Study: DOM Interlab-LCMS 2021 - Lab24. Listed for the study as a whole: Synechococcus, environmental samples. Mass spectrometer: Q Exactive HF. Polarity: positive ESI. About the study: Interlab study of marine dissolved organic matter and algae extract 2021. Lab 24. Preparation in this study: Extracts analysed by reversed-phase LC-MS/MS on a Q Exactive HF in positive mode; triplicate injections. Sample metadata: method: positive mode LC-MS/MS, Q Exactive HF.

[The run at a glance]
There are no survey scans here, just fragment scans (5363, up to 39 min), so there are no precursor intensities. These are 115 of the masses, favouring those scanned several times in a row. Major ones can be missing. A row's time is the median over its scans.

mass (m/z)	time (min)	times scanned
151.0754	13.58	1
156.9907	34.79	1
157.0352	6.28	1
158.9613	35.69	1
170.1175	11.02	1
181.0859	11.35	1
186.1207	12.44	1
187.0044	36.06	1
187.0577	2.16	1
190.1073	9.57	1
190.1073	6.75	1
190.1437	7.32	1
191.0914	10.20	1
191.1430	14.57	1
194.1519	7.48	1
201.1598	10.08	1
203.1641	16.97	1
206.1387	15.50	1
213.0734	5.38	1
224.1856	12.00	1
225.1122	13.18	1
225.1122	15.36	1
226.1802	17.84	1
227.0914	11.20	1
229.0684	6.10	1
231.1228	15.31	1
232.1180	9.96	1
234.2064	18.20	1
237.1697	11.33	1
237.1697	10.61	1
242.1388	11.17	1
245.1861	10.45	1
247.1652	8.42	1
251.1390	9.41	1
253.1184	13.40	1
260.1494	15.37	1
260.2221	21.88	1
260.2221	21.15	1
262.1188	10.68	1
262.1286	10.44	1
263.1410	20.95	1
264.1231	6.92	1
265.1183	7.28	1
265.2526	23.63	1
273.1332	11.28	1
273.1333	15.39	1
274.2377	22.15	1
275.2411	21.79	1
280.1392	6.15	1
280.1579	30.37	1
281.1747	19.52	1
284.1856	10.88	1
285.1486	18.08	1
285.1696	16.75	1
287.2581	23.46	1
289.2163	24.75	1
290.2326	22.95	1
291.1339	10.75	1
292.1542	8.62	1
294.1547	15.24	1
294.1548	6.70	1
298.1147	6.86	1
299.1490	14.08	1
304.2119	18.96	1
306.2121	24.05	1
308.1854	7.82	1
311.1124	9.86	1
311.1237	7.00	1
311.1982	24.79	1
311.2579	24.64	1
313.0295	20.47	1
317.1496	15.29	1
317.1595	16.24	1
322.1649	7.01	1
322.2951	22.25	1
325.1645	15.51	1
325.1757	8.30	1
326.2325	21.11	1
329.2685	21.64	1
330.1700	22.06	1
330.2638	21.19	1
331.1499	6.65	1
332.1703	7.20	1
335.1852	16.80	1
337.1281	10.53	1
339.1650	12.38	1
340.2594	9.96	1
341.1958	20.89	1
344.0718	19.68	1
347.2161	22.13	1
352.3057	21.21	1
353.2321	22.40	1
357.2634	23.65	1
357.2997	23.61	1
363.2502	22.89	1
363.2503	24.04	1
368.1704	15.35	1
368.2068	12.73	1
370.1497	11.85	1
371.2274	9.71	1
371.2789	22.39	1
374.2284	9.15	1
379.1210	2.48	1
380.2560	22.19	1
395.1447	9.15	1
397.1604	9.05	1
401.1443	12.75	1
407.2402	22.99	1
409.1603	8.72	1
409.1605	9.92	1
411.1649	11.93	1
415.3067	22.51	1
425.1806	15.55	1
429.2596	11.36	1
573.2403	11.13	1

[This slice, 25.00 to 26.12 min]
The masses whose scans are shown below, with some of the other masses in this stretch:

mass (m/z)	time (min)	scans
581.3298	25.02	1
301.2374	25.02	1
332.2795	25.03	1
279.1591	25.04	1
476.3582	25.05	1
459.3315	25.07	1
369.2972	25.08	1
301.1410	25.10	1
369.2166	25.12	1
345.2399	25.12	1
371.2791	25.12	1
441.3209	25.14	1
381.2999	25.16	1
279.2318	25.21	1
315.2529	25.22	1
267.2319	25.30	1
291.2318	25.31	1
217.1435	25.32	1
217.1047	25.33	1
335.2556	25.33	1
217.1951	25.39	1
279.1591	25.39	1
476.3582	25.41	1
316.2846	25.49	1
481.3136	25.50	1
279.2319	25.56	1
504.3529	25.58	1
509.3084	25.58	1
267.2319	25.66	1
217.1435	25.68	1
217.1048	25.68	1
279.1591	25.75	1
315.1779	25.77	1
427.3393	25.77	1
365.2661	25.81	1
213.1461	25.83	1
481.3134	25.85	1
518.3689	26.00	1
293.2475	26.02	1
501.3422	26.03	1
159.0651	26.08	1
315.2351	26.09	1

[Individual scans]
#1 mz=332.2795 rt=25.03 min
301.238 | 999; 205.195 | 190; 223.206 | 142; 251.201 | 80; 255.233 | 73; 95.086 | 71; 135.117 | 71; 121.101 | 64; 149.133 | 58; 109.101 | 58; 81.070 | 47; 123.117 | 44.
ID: The ion is C18H38NO4+. (p = 1.00). Likely class: Fatty Acyls.
Annotated peaks:
m/z 81.070 C6H9+
m/z 95.086 C7H11+
m/z 109.101 C8H13+
m/z 121.101 C9H13+
m/z 123.117 C9H15+
m/z 135.117 C10H15+
m/z 149.133 C11H17+
m/z 205.195 C15H25+
m/z 223.206 C15H27O+
m/z 251.201 C16H27O2+
m/z 255.233 C16H31O2+
m/z 301.238 C17H33O4+

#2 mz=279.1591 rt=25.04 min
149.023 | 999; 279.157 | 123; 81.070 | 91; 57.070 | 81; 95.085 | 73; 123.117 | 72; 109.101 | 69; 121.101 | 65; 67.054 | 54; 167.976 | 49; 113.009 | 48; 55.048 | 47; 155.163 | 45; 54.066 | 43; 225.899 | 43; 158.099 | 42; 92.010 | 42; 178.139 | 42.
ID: C16H23O4+; most likely C16H22O4 as [M+H]+. No structure assigned. (p = 0.95). Likely class: Benzene and substituted derivatives.
Annotated peaks:
m/z 57.070 C4H9+
m/z 67.054 C5H7+
m/z 81.070 C6H9+
m/z 95.085 C7H11+
m/z 109.101 C8H13+
m/z 121.101 C9H13+
m/z 123.117 C9H15+
m/z 149.023 C8H5O3+
m/z 279.157 C16H23O4+ (precursor)

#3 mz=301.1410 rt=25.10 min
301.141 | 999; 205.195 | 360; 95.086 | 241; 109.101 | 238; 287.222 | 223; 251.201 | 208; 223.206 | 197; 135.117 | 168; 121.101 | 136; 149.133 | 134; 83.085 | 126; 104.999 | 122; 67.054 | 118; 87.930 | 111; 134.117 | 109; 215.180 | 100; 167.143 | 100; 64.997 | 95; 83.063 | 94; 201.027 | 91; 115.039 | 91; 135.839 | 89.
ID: The ion is C16H22NaO4+. Another ion of the same compound would help confirm this.

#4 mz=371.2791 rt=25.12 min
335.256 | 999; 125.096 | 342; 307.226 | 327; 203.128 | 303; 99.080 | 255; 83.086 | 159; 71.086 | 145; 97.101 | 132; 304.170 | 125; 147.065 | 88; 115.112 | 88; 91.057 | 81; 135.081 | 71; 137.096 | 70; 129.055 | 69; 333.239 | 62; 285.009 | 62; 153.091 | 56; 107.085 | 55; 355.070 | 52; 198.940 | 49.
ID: By mass alone: 153.091 C9H13O2+, 147.065 C6H11O4+, 137.096 C9H13O+, 135.081 C9H11O+, 129.055 C6H9O3+, 125.096 C8H13O+, 115.112 C7H15O+, 99.080 C6H11O+, 97.101 C7H13+, 83.086 C6H11+, 71.086 C5H11+. No formula scored well. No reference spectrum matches.

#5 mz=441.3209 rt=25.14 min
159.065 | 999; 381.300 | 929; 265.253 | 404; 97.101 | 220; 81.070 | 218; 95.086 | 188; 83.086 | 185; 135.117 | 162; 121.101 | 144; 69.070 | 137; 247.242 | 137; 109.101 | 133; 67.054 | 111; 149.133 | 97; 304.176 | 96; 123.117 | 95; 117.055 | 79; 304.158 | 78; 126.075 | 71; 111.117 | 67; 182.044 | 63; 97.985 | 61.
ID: C25H45O6+; most likely C25H44O6 as [M+H]+. No structure assigned. (p = 0.95).
Annotated peaks:
m/z 67.054 C5H7+
m/z 69.070 C5H9+
m/z 81.070 C6H9+
m/z 83.086 C6H11+
m/z 95.086 C7H11+
m/z 97.101 C7H13+
m/z 109.101 C8H13+
m/z 111.117 C8H15+
m/z 117.055 C5H9O3+
m/z 121.101 C9H13+
m/z 123.117 C9H15+
m/z 135.117 C10H15+
m/z 149.133 C11H17+
m/z 159.065 C7H11O4+
m/z 247.242 C18H31+
m/z 265.253 C18H33O+
m/z 381.300 C23H41O4+

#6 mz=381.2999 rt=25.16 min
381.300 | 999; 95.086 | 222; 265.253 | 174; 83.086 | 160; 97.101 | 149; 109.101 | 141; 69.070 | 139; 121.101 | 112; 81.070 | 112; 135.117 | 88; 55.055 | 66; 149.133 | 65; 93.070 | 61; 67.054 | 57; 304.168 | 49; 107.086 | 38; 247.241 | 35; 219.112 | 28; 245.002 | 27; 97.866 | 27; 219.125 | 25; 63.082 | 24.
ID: The ion is C23H41O4+. (p = 1.00). Likely class: Glycerolipids.
Annotated peaks:
m/z 55.055 C4H7+
m/z 67.054 C5H7+
m/z 69.070 C5H9+
m/z 81.070 C6H9+
m/z 83.086 C6H11+
m/z 93.070 C7H9+
m/z 95.086 C7H11+
m/z 97.101 C7H13+
m/z 107.086 C8H11+
m/z 109.101 C8H13+
m/z 121.101 C9H13+
m/z 135.117 C10H15+
m/z 149.133 C11H17+
m/z 265.253 C18H33O+
m/z 381.300 C23H41O4+ (precursor)

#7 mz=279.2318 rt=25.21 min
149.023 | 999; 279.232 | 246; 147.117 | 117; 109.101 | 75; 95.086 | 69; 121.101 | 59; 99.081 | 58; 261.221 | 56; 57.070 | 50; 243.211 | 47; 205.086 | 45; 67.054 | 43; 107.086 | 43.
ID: The ion is C18H31O2+. A better scan would help confirm this. Some main peaks are unassigned, so the spectrum may be mixed.

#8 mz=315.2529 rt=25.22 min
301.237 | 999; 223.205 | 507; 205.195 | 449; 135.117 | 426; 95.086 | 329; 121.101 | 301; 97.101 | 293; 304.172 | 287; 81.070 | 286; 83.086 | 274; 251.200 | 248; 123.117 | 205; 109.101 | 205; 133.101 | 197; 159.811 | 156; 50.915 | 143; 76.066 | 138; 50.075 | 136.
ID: C18H35O4+; most likely C18H34O4 as [M+H]+. No structure assigned. (p = 0.93).
Annotated peaks:
m/z 81.070 C6H9+
m/z 83.086 C6H11+
m/z 95.086 C7H11+
m/z 97.101 C7H13+
m/z 109.101 C8H13+
m/z 121.101 C9H13+
m/z 123.117 C9H15+
m/z 133.101 C10H13+
m/z 135.117 C10H15+
m/z 205.195 C15H25+
m/z 223.205 C15H27O+
m/z 251.200 C16H27O2+
m/z 301.237 C17H33O4+

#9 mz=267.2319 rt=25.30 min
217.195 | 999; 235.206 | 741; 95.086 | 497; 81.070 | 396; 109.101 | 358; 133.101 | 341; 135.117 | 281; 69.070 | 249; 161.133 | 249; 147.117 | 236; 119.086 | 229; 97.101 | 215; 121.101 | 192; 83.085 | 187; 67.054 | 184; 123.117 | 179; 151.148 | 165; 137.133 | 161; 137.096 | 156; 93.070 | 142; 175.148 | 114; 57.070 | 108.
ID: A weak lead: FA 16:1;O methyl ester, C17H32O3, [M+H-H2O]+. (p = 0.55).
Annotated peaks:
m/z 57.070 C4H9+
m/z 67.054 C5H7+
m/z 69.070 C5H9+
m/z 81.070 C6H9+
m/z 83.085 C6H11+
m/z 93.070 C7H9+
m/z 95.086 C7H11+
m/z 97.101 C7H13+
m/z 109.101 C8H13+
m/z 119.086 C9H11+
m/z 121.101 C9H13+
m/z 123.117 C9H15+
m/z 133.101 C10H13+
m/z 135.117 C10H15+
m/z 137.096 C9H13O+
m/z 137.133 C10H17+
m/z 151.148 C11H19+
m/z 217.195 C16H25+
m/z 235.206 C16H27O+

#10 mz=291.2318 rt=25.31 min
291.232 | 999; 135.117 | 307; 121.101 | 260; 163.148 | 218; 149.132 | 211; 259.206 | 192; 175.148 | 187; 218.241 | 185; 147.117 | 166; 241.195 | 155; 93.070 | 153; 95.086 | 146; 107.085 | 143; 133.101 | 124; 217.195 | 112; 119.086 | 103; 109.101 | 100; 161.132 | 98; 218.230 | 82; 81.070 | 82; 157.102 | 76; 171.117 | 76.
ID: The ion is C19H31O2+. (p = 1.00).
Annotated peaks:
m/z 81.070 C6H9+
m/z 93.070 C7H9+
m/z 95.086 C7H11+
m/z 107.085 C8H11+
m/z 109.101 C8H13+
m/z 119.086 C9H11+
m/z 121.101 C9H13+
m/z 133.101 C10H13+
m/z 135.117 C10H15+
m/z 147.117 C11H15+
m/z 149.132 C11H17+
m/z 157.102 C12H13+
m/z 161.132 C12H17+
m/z 163.148 C12H19+
m/z 175.148 C13H19+
m/z 217.195 C16H25+
m/z 241.195 C18H25+
m/z 259.206 C18H27O+
m/z 291.232 C19H31O2+ (precursor)

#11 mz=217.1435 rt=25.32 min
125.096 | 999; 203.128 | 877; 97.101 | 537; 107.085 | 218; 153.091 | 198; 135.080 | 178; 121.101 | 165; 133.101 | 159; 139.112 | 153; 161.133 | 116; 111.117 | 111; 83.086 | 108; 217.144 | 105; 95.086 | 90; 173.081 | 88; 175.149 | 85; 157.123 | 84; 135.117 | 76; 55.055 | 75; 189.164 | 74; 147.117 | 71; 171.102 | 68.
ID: [M+H]+ of C11H20O4; a weak lead is Dimethyl azelate, COC(=O)CCCCCCCC(=O)OC or something close to it. (p = 0.52). Likely class: Fatty Acyls.
Annotated peaks:
m/z 55.055 C4H7+
m/z 83.086 C6H11+
m/z 95.086 C7H11+
m/z 97.101 C7H13+
m/z 107.085 C8H11+
m/z 111.117 C8H15+
m/z 121.101 C9H13+
m/z 125.096 C8H13O+
m/z 133.101 C10H13+
m/z 135.080 C9H11O+
m/z 135.117 C10H15+
m/z 139.112 C9H15O+
m/z 153.091 C9H13O2+
m/z 157.123 C9H17O2+
m/z 171.102 C9H15O3+
m/z 173.081 C8H13O4+
m/z 203.128 C10H19O4+
m/z 217.144 C11H21O4+ (precursor)
Possible structures for C11H20O4 [M+H]+ (probability):
Dimethyl azelate, COC(=O)CCCCCCCC(=O)OC, p=0.39
10-Methoxy-10-oxodecanoic acid, COC(=O)CCCCCCCCC(=O)O, p=0.04
none of these, p=0.57

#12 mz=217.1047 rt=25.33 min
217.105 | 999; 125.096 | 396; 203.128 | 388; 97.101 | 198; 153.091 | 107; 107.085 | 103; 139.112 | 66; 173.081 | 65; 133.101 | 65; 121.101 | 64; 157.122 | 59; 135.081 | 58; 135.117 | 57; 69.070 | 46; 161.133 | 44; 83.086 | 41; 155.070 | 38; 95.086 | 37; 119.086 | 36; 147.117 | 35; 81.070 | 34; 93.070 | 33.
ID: By mass alone: 173.081 C8H13O4+, 133.101 C10H13+, 119.086 C9H11+, 107.085 C8H11+, 93.070 C7H9+, 81.070 C6H9+. No formula scored well. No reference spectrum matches.

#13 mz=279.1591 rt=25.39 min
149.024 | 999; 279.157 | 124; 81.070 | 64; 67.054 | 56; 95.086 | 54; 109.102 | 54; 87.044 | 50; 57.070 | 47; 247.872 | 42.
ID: C16H23O4+; most likely C16H22O4 as [M+H]+. No structure assigned. (p = 0.96). Likely class: Benzene and substituted derivatives.
Annotated peaks:
m/z 57.070 C4H9+
m/z 67.054 C5H7+
m/z 81.070 C6H9+
m/z 87.044 C4H7O2+
m/z 95.086 C7H11+
m/z 109.102 C8H13+
m/z 149.024 C8H5O3+
m/z 279.157 C16H23O4+ (precursor)

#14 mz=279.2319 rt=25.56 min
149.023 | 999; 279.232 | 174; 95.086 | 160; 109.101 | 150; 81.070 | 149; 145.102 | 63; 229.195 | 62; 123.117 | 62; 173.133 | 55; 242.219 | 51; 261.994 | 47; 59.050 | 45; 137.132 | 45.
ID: The ion is C18H31O2+. A better scan would help confirm this. Some main peaks are unassigned, so the spectrum may be mixed.

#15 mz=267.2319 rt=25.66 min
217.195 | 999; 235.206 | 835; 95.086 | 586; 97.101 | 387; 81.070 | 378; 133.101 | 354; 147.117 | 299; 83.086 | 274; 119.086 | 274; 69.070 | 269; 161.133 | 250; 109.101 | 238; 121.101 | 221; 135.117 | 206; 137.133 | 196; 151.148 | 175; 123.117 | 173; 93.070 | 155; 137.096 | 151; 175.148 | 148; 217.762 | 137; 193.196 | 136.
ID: A weak lead: FA 16:1;O methyl ester, C17H32O3, [M+H-H2O]+. (p = 0.55).
Annotated peaks:
m/z 69.070 C5H9+
m/z 81.070 C6H9+
m/z 83.086 C6H11+
m/z 93.070 C7H9+
m/z 95.086 C7H11+
m/z 97.101 C7H13+
m/z 109.101 C8H13+
m/z 119.086 C9H11+
m/z 121.101 C9H13+
m/z 123.117 C9H15+
m/z 133.101 C10H13+
m/z 135.117 C10H15+
m/z 137.096 C9H13O+
m/z 137.133 C10H17+
m/z 151.148 C11H19+
m/z 193.196 C14H25+
m/z 217.195 C16H25+
m/z 235.206 C16H27O+

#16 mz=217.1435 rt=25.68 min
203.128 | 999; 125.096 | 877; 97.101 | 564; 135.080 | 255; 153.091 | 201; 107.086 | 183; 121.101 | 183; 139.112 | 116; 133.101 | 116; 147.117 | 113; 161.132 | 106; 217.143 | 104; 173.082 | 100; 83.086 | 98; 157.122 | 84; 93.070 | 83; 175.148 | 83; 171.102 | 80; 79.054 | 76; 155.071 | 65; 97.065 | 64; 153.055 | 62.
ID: [M+H]+ of C11H20O4; a weak lead is Dimethyl azelate, COC(=O)CCCCCCCC(=O)OC or something close to it. (p = 0.52). Likely class: Fatty Acyls.
Annotated peaks:
m/z 79.054 C6H7+
m/z 83.086 C6H11+
m/z 93.070 C7H9+
m/z 97.065 C6H9O+
m/z 97.101 C7H13+
m/z 107.086 C8H11+
m/z 121.101 C9H13+
m/z 125.096 C8H13O+
m/z 133.101 C10H13+
m/z 135.080 C9H11O+
m/z 139.112 C9H15O+
m/z 153.091 C9H13O2+
m/z 155.071 C8H11O3+
m/z 157.122 C9H17O2+
m/z 171.102 C9H15O3+
m/z 173.082 C8H13O4+
m/z 203.128 C10H19O4+
m/z 217.143 C11H21O4+ (precursor)
Possible structures for C11H20O4 [M+H]+ (probability):
Dimethyl azelate, COC(=O)CCCCCCCC(=O)OC, p=0.40
10-Methoxy-10-oxodecanoic acid, COC(=O)CCCCCCCCC(=O)O, p=0.04
none of these, p=0.56

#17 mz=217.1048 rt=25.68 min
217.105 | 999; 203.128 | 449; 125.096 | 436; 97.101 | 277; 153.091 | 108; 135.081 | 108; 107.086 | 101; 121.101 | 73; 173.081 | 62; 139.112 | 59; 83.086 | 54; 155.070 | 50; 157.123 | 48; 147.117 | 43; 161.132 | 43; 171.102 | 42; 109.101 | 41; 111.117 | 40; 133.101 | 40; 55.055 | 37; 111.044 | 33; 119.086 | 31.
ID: By mass alone: 173.081 C8H13O4+, 133.101 C10H13+, 119.086 C9H11+, 107.086 C8H11+, 55.055 C4H7+. No formula scored well. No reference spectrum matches.

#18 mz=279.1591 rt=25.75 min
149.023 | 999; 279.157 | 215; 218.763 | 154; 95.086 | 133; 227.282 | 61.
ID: C16H23O4+; most likely C16H22O4 as [M+H]+. No structure assigned. (p = 0.96).
Annotated peaks:
m/z 95.086 C7H11+
m/z 149.023 C8H5O3+
m/z 279.157 C16H23O4+ (precursor)
Possible structures for C16H22O4 [M+H]+ (probability):
Dibutyl phthalate, CCCCOC(=O)c1ccccc1C(=O)OCCCC, p=0.26
Octyl hydrogen phthalate, CCCCCCCCOC(=O)c1ccccc1C(=O)O, p=0.05
Diisobutyl phthalate, CC(C)COC(=O)c1ccccc1C(=O)OCC(C)C, p=0.05
none of these, p=0.64

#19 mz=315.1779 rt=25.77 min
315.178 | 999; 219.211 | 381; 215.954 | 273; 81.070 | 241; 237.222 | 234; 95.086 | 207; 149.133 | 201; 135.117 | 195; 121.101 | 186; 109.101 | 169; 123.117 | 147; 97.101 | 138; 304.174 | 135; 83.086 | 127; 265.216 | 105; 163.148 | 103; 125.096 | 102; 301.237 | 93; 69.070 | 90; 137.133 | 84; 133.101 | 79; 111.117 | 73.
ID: By mass alone: 163.148 C12H19+, 149.133 C11H17+, 137.133 C10H17+, 135.117 C10H15+, 133.101 C10H13+, 125.096 C8H13O+, 123.117 C9H15+, 121.101 C9H13+, 111.117 C8H15+, 109.101 C8H13+, 97.101 C7H13+, 95.086 C7H11+, 83.086 C6H11+, 81.070 C6H9+, 69.070 C5H9+. No formula scored well. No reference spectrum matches.

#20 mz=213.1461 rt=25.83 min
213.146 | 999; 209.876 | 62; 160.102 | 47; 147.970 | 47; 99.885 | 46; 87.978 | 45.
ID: The ion is C10H22NaO3+. Another ion of the same compound would help confirm this.

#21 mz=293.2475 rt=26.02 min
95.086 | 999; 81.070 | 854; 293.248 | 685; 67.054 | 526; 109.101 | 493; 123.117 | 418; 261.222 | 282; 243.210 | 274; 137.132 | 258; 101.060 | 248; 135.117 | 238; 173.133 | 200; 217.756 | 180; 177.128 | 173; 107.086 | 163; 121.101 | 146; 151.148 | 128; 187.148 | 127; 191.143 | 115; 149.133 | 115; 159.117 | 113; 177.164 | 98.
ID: A weak lead: FA 18:3 methyl ester, C19H32O2, [M+H]+. (p = 0.82).
Annotated peaks:
m/z 67.054 C5H7+
m/z 81.070 C6H9+
m/z 95.086 C7H11+
m/z 101.060 C5H9O2+
m/z 107.086 C8H11+
m/z 109.101 C8H13+
m/z 121.101 C9H13+
m/z 123.117 C9H15+
m/z 135.117 C10H15+
m/z 137.132 C10H17+
m/z 149.133 C11H17+
m/z 151.148 C11H19+
m/z 159.117 C12H15+
m/z 177.128 C12H17O+
m/z 177.164 C13H21+
m/z 191.143 C13H19O+
m/z 243.210 C18H27+
m/z 261.222 C18H29O+
m/z 293.248 C19H33O2+ (precursor)

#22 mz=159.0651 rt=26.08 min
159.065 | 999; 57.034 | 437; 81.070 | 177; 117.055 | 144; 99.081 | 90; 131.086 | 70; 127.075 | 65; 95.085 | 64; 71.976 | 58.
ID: The ion is C7H11O4+. (p = 1.00).
Annotated peaks:
m/z 57.034 C3H5O+
m/z 81.070 C6H9+
m/z 117.055 C5H9O3+
m/z 159.065 C7H11O4+ (precursor)

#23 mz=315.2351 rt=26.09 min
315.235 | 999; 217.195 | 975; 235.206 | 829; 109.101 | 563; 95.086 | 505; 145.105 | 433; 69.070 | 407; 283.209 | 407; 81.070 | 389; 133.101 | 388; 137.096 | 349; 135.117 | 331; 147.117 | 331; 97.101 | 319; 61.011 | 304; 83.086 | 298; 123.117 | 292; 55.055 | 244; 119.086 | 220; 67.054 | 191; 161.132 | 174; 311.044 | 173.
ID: Precursor loses CH4O to 283.209. Tentative formulas, best first: C18H35O2S+, score 0.89. If C18H35O2S+: fragment formulas: 283.209 C17H31OS+, 235.206 C16H27O+, 217.195 C16H25+, 161.132 C12H17+, 147.117 C11H15+, 145.105 C8H17S+, 137.096 C9H13O+, 135.117 C10H15+, 133.101 C10H13+, 123.117 C9H15+, 119.086 C9H11+, 109.101 C8H13+, 97.101 C7H13+, 95.086 C7H11+, 83.086 C6H11+, 81.070 C6H9+, 69.070 C5H9+, 67.054 C5H7+, 61.011 C2H5S+, 55.055 C4H7+. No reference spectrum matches.

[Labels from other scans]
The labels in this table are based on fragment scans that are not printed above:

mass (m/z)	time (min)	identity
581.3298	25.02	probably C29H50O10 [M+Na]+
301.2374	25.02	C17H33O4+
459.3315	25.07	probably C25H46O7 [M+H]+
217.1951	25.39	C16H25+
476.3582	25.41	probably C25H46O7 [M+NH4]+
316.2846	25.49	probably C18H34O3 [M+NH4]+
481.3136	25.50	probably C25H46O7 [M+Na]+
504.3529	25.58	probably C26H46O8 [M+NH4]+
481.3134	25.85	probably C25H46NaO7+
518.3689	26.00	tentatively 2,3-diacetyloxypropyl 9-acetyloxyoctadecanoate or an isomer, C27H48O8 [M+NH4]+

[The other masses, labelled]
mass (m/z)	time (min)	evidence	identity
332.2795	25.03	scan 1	C18H38NO4+
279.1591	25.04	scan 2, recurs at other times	probably C16H22O4 [M+H]+ (perhaps background, or a peak's tail)
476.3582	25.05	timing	probably [M+NH4]+ of the molecule that gives 459.3315 (C25H46O7)
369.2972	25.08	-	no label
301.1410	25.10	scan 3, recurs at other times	probably C16H22NaO4+ (perhaps background, or a peak's tail)
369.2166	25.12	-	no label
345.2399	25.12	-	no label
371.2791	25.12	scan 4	no label
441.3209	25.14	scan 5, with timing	probably [M+H-H2O]+ of the molecule that gives 459.3315 (C25H46O7)
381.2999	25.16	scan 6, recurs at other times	C23H41O4+ (perhaps background, or a peak's tail)
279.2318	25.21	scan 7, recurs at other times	probably C18H31O2+ (the spectrum may be mixed) (perhaps background, or a peak's tail)
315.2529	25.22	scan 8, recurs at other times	probably C18H34O4 [M+H]+ (perhaps background, or a peak's tail)
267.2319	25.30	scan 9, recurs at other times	tentatively FA 16:1;O methyl ester, C17H32O3 [M+H-H2O]+ (perhaps background, or a peak's tail)
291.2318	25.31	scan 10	C19H31O2+
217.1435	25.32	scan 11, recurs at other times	tentatively Dimethyl azelate or an isomer, C11H20O4 [M+H]+ (perhaps background, or a peak's tail)
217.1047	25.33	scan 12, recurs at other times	no label (perhaps background, or a peak's tail)
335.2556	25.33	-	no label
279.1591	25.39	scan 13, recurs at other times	probably C16H22O4 [M+H]+ (perhaps background, or a peak's tail)
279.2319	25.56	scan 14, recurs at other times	probably C18H31O2+ (the spectrum may be mixed) (perhaps background, or a peak's tail)
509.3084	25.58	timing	probably [M+Na]+ of the molecule that gives 504.3529 (C26H46O8)
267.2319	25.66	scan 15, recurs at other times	tentatively FA 16:1;O methyl ester, C17H32O3 [M+H-H2O]+ (perhaps background, or a peak's tail)
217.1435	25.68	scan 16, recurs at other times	tentatively Dimethyl azelate or an isomer, C11H20O4 [M+H]+ (perhaps background, or a peak's tail)
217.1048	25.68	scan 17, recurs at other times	no label (perhaps background, or a peak's tail)
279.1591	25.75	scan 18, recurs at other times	probably C16H22O4 [M+H]+ (perhaps background, or a peak's tail)
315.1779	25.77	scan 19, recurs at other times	no label (perhaps background, or a peak's tail)
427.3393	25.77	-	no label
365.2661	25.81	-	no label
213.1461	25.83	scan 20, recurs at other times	probably C10H22NaO3+ (perhaps background, or a peak's tail)
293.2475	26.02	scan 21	tentatively FA 18:3 methyl ester, C19H32O2 [M+H]+
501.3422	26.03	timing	probably [M+H]+ of the molecule that gives 518.3689 (C27H48O8)
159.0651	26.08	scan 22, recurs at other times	C7H11O4+ (perhaps background, or a peak's tail)
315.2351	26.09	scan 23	no label

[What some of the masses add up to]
- At 25.07 min, 3 masses probably come from one molecule, C25H46O7: 459.3315 [M+H]+, 476.3582 [M+NH4]+ and 441.3209 [M+H-H2O]+.
- At 25.58 min, 2 masses probably come from one molecule, C26H46O8: 504.3529 [M+NH4]+ and 509.3084 [M+Na]+.
- At 26.00 min, 2 masses probably come from one molecule, tentatively 2,3-diacetyloxypropyl 9-acetyloxyoctadecanoate or an isomer (C27H48O8): 518.3689 [M+NH4]+ and 501.3422 [M+H]+.